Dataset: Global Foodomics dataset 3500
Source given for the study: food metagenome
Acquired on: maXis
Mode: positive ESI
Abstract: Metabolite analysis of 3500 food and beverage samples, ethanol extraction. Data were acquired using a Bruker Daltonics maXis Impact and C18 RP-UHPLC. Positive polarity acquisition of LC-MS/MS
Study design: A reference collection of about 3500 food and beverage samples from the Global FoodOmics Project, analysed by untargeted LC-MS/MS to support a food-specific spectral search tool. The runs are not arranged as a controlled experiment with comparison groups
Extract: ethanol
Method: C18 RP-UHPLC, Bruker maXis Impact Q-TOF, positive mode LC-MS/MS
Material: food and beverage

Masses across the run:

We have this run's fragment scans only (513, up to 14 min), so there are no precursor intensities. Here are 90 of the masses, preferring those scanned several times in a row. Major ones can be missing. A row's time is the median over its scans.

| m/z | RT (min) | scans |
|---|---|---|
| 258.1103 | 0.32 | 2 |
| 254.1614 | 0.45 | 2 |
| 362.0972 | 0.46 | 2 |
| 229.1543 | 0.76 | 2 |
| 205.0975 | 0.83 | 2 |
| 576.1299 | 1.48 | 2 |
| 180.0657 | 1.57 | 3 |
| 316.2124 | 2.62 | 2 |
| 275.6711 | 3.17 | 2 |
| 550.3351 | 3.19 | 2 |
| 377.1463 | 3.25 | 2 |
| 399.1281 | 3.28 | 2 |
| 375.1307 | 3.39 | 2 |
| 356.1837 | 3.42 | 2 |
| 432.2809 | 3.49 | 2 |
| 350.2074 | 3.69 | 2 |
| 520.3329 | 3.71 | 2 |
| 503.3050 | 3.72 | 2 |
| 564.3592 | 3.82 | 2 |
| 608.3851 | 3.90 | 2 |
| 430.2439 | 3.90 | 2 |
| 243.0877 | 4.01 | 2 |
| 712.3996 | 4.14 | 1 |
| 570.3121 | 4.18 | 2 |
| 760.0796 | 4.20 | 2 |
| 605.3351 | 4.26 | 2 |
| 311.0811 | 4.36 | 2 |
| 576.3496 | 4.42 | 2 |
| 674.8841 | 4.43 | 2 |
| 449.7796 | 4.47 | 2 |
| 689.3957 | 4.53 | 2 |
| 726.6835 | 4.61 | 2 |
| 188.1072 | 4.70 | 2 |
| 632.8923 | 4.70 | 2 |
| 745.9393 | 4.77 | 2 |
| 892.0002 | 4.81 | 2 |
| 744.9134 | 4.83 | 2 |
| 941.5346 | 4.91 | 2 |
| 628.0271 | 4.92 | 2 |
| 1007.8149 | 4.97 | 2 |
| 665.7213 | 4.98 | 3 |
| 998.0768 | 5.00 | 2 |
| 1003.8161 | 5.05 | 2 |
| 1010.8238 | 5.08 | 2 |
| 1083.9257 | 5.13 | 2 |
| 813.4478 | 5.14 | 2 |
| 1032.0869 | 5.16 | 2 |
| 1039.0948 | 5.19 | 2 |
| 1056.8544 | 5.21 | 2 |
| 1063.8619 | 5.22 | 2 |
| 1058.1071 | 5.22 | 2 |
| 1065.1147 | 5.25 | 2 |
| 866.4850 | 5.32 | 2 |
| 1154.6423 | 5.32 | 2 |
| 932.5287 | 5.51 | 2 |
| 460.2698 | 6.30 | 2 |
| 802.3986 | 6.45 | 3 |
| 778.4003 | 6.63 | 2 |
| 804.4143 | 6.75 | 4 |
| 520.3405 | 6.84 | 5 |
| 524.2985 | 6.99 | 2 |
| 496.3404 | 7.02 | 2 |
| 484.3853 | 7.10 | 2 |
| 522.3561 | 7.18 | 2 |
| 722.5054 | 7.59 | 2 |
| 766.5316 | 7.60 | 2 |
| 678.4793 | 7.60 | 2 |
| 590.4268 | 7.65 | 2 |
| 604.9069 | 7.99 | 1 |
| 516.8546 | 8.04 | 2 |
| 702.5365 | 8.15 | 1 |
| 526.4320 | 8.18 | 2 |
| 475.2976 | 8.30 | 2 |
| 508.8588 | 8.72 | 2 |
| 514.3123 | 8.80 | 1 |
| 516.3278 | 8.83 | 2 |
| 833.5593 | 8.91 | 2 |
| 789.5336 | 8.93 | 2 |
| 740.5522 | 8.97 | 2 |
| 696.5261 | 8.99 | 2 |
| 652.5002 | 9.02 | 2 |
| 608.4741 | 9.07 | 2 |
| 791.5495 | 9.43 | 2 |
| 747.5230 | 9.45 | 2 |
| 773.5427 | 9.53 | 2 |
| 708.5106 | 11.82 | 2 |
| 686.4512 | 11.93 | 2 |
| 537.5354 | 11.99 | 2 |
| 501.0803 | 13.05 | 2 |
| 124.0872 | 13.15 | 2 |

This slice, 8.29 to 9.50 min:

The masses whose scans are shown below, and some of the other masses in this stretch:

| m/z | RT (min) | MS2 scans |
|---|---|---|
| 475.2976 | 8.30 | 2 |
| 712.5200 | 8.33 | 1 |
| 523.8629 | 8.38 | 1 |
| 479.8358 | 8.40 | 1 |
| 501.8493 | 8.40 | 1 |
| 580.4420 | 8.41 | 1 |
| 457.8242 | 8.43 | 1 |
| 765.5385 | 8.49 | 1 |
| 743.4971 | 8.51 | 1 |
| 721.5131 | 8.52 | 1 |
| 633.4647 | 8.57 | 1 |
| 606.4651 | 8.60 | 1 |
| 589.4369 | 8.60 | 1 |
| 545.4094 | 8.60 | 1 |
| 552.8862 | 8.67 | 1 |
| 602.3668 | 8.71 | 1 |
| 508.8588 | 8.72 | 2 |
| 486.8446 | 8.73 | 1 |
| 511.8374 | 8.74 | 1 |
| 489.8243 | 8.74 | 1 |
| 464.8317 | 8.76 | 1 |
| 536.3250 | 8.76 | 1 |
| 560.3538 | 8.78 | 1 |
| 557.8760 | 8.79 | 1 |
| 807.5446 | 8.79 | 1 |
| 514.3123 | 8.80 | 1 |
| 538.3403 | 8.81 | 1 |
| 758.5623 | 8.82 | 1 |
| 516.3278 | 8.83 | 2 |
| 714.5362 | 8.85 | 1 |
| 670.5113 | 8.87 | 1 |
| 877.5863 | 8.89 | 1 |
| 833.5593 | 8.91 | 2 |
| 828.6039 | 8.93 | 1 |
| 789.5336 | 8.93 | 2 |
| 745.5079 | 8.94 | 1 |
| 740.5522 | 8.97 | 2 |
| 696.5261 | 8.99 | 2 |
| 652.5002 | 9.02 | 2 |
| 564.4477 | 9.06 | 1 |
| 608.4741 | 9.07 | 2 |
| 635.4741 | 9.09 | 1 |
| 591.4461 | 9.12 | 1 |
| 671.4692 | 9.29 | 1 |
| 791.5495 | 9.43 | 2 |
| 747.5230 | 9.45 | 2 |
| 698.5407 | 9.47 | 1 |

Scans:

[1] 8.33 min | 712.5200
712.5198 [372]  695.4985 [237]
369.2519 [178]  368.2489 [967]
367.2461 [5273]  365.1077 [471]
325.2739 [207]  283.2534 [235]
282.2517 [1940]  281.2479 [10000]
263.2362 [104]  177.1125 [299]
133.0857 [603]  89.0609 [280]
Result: Likely formula C36H70O12 ([M+NH4]+, ion C36H74NO12+).
Peaks: 133.0857: C6H13O3+ | 281.2479: C18H33O2+ | 712.5198: C36H74NO12+ (precursor)
Structure candidates for C36H70O12 [M+NH4]+, most likely first: CCCCCCC=CCCCCCCCC(=O)OCCOCCOCCOCCOCCOCCOCCOCCOCCOCCO (in silico), p=0.19 | not listed, p=0.81

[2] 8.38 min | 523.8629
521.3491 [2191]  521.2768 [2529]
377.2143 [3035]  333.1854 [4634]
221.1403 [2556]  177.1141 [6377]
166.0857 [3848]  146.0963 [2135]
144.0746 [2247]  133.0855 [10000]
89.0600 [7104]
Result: By mass alone: 146.0963 C10H12N+, 89.0600 C4H9O2+.

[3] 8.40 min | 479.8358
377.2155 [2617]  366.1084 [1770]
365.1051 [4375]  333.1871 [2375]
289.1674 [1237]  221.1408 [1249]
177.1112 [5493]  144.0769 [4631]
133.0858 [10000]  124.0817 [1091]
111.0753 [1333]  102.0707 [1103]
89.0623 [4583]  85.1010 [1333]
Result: By mass alone: 144.0769 C5H10N3O2+, 133.0858 C6H13O3+, 85.1010 C6H13+.

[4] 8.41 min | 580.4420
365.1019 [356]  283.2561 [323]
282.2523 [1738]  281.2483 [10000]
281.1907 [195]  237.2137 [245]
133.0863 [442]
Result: Likely formula C30H58O9 ([M+NH4]+, ion C30H62NO9+).
Peaks: 133.0863: C6H13O3+ | 281.2483: C18H33O2+
Structure candidates for C30H58O9 [M+NH4]+, most likely first: CCCCCCC=CCCCCCCCC(=O)OCCOCCOCCOCCOCCOCCOCCO (in silico), p=0.20 | not listed, p=0.80

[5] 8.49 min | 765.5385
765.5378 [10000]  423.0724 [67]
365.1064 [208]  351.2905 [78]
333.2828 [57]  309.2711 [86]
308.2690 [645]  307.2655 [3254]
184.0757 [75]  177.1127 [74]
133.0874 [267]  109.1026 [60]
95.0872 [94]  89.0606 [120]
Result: Best ion formula, uncertain: C42H79NaO8P+. Another ion of the same compound would help confirm this.

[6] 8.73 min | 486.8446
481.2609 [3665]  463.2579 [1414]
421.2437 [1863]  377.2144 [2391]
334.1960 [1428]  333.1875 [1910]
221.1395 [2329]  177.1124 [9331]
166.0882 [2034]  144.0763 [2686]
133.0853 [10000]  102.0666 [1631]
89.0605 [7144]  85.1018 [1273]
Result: By mass alone: 102.0666 C3H8N3O+, 85.1018 C6H13+.

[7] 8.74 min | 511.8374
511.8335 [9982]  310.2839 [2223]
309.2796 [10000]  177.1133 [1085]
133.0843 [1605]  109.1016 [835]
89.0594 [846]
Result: By mass alone: 109.1016 C8H13+, 89.0594 C4H9O2+.

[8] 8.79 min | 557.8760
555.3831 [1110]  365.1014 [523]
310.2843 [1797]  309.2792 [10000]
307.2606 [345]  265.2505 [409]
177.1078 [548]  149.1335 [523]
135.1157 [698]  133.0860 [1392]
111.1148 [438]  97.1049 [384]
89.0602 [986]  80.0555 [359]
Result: By mass alone: 133.0860 C6H13O3+, 89.0602 C4H9O2+.

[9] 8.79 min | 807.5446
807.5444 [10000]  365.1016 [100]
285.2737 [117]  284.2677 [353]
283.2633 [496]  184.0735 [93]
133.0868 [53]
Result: Tentatively CCCCCCCCCCCCCCCC(=O)OCCOCCOCCOCCOCCOCCOCCOCCOCCOCCOCCOCCO or a related isomer (C40H80O14, [M+Na]+).
Peaks: 133.0868: C6H13O3+ | 283.2633: C18H35O2+ | 807.5444: C40H80NaO14+ (precursor)

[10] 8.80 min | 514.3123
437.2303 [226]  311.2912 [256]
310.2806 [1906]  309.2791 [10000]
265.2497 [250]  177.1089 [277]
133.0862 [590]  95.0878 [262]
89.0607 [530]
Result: By mass alone: 133.0862 C6H13O3+. Formula candidates: C25H44N3O8+, score 0.11.

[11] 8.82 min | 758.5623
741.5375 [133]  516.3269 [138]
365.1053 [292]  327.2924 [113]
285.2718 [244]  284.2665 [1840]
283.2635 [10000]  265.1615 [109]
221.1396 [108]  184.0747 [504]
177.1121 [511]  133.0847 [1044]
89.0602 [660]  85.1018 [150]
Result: Likely CCCCCCCCCCCCCCCC(=O)OCCOCCOCCOCCOCCOCCOCCOCCOCCOCCOCCO or a close isomer (C38H76O13, [M+NH4]+).
Peaks: 89.0602: C4H9O2+ | 177.1121: C8H17O4+ | 283.2635: C18H35O2+

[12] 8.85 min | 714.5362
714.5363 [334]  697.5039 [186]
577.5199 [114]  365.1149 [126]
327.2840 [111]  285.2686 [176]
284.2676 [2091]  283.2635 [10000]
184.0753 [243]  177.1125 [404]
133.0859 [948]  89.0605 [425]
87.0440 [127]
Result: Likely CCCCCCCCCCCCCCCC(=O)OCCOCCOCCOCCOCCOCCOCCOCCOCCOCCO or a close isomer (C36H72O12, [M+NH4]+).
Peaks: 89.0605: C4H9O2+ | 133.0859: C6H13O3+ | 177.1125: C8H17O4+ | 283.2635: C18H35O2+ | 714.5363: C36H76NO12+ (precursor)

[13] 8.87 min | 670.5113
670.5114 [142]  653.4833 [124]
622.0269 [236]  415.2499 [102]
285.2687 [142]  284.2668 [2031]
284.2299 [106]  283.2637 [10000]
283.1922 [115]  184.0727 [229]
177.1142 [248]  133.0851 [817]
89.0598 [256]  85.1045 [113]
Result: Likely CCCCCCCCCCCCCCCC(=O)OCCOCCOCCOCCOCCOCCOCCOCCOCCO or a close isomer (C34H68O11, [M+NH4]+). Class: Fatty Acyls.
Peaks: 283.2637: C18H35O2+ | 670.5114: C34H72NO11+ (precursor)

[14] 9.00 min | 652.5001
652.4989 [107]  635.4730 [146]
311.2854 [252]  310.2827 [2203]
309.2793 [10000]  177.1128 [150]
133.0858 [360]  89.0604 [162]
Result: Tentatively CCCCCCCCC=CCCCCCCCC(=O)OCCOCCOCCOCCOCCOCCOCCOCCO or a related isomer (C34H66O10, [M+NH4]+).
Peaks: 309.2793: C20H37O2+ | 652.4989: C34H70NO10+ (precursor)

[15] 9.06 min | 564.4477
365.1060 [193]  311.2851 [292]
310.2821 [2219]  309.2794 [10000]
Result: Best ion formula, uncertain: C30H62NO8+.
Peaks: 309.2794: C20H37O2+

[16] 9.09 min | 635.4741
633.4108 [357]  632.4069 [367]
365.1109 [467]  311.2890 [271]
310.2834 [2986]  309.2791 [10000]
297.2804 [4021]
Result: Appears at about the same time as scan 14, and together they fit one molecule, C34H66O10, as [M+NH4]+ there and [M+H]+ here. Tentatively CCCCCCCCC=CCCCCCCCC(=O)OCCOCCOCCOCCOCCOCCOCCOCCO or a related isomer (C34H66O10, [M+H]+).
Peaks: 297.2804: C19H37O2+ | 309.2791: C20H37O2+

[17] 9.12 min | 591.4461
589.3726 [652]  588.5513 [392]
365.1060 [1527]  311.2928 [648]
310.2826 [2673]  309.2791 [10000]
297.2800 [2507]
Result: Best ion formula, uncertain: C32H63O9+. Another ion of the same compound would help confirm this.
Peaks: 297.2800: C19H37O2+ | 309.2791: C20H37O2+

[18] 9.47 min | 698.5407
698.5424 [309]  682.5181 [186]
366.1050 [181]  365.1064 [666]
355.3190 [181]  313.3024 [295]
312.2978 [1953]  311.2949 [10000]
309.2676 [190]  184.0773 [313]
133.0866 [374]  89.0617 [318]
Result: Tentatively CCCCCCCCCCCCCCCCCC(=O)OCCOCCOCCOCCOCCOCCOCCOCCOCCO or a related isomer (C36H72O11, [M+NH4]+).
Peaks: 311.2949: C20H39O2+ | 698.5424: C36H76NO11+ (precursor)

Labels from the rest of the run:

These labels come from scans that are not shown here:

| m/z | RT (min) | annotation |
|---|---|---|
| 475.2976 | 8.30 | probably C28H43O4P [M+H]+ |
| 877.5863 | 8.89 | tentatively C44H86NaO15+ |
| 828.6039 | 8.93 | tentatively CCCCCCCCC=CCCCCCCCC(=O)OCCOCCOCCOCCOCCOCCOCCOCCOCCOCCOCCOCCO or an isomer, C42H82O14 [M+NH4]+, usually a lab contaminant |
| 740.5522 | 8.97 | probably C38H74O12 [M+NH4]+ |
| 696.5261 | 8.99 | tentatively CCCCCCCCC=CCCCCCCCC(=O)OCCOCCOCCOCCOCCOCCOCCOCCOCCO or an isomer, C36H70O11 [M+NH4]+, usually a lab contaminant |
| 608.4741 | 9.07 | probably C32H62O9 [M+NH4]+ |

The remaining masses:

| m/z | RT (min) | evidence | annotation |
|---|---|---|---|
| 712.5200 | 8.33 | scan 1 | probably C36H70O12 [M+NH4]+ |
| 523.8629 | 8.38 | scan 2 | unlabelled |
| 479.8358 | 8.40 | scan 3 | unlabelled |
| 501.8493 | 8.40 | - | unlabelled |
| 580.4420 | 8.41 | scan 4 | probably C30H58O9 [M+NH4]+ |
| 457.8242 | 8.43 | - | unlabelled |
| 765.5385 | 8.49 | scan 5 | tentatively C42H79NaO8P+, in a PEG-type series, so probably a contaminant |
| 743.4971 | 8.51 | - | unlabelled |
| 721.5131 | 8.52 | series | likely an ethoxylated polymer, one of a series 44.026 Da apart in neutral mass |
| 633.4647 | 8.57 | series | likely an ethoxylated polymer, one of a series 44.026 Da apart in neutral mass |
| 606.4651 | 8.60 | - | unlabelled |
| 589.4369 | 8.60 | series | likely an ethoxylated polymer, one of a series 44.026 Da apart in neutral mass |
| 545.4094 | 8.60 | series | likely an ethoxylated polymer, one of a series 44.026 Da apart in neutral mass |
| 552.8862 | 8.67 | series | likely an ethoxylated polymer, one of a series 44.026 Da apart in neutral mass |
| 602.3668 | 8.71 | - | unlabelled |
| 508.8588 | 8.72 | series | likely an ethoxylated polymer, one of a series 44.026 Da apart in neutral mass |
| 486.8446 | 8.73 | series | likely an ethoxylated polymer, one of a series 44.026 Da apart in neutral mass |
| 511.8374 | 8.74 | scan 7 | unlabelled |
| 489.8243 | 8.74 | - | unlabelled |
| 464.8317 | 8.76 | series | likely an ethoxylated polymer, one of a series 44.026 Da apart in neutral mass |
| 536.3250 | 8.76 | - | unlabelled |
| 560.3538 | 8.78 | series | likely an ethoxylated polymer, one of a series 44.026 Da apart in neutral mass |
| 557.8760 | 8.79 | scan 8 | unlabelled |
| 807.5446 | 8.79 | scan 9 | tentatively CCCCCCCCCCCCCCCC(=O)OCCOCCOCCOCCOCCOCCOCCOCCOCCOCCOCCOCCO or an isomer, C40H80O14 [M+Na]+, usually a lab contaminant |
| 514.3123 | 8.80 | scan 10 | unlabelled |
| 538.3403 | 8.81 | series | likely an ethoxylated polymer, one of a series 44.026 Da apart in neutral mass |
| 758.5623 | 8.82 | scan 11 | likely CCCCCCCCCCCCCCCC(=O)OCCOCCOCCOCCOCCOCCOCCOCCOCCOCCOCCO or an isomer, C38H76O13 [M+NH4]+, usually a lab contaminant |
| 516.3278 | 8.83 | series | likely an ethoxylated polymer, one of a series 44.026 Da apart in neutral mass |
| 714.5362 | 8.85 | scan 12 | likely CCCCCCCCCCCCCCCC(=O)OCCOCCOCCOCCOCCOCCOCCOCCOCCOCCO or an isomer, C36H72O12 [M+NH4]+, usually a lab contaminant |
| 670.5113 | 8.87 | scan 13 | likely CCCCCCCCCCCCCCCC(=O)OCCOCCOCCOCCOCCOCCOCCOCCOCCO or an isomer, C34H68O11 [M+NH4]+, usually a lab contaminant |
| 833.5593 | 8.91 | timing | probably [M+Na]+ of the molecule that gives 828.6039 (C42H82O14), usually a lab contaminant |
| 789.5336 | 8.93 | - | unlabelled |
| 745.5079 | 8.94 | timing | probably [M+Na]+ of the molecule that gives 740.5522 (C38H74O12) |
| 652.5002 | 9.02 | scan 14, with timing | probably [M+NH4]+ of the molecule that gives 635.4741 (C34H66O10), usually a lab contaminant |
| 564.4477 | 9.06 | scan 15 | tentatively C30H62NO8+ |
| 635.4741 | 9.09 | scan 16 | tentatively CCCCCCCCC=CCCCCCCCC(=O)OCCOCCOCCOCCOCCOCCOCCOCCO or an isomer, C34H66O10 [M+H]+, usually a lab contaminant |
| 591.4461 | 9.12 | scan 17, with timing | probably [M+H]+ of the molecule that gives 608.4741 (C32H62O9) |
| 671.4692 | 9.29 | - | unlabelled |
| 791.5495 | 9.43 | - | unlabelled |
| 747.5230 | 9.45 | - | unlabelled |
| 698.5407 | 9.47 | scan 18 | tentatively CCCCCCCCCCCCCCCCCC(=O)OCCOCCOCCOCCOCCOCCOCCOCCOCCO or an isomer, C36H72O11 [M+NH4]+, usually a lab contaminant |

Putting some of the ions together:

- At 8.93 min, 2 masses probably come from one molecule, tentatively CCCCCCCCC=CCCCCCCCC(=O)OCCOCCOCCOCCOCCOCCOCCOCCOCCOCCOCCOCCO or an isomer (C42H82O14), usually a lab contaminant: 828.6039 [M+NH4]+ and 833.5593 [M+Na]+.
- At 8.97 min, 2 masses probably come from one molecule, C38H74O12: 740.5522 [M+NH4]+ and 745.5079 [M+Na]+.
- At 9.07 min, 2 masses probably come from one molecule, C32H62O9: 608.4741 [M+NH4]+ and 591.4461 [M+H]+.
- At 9.09 min, 2 masses probably come from one molecule, tentatively CCCCCCCCC=CCCCCCCCC(=O)OCCOCCOCCOCCOCCOCCOCCOCCO or an isomer (C34H66O10), usually a lab contaminant: 635.4741 [M+H]+ and 652.5002 [M+NH4]+.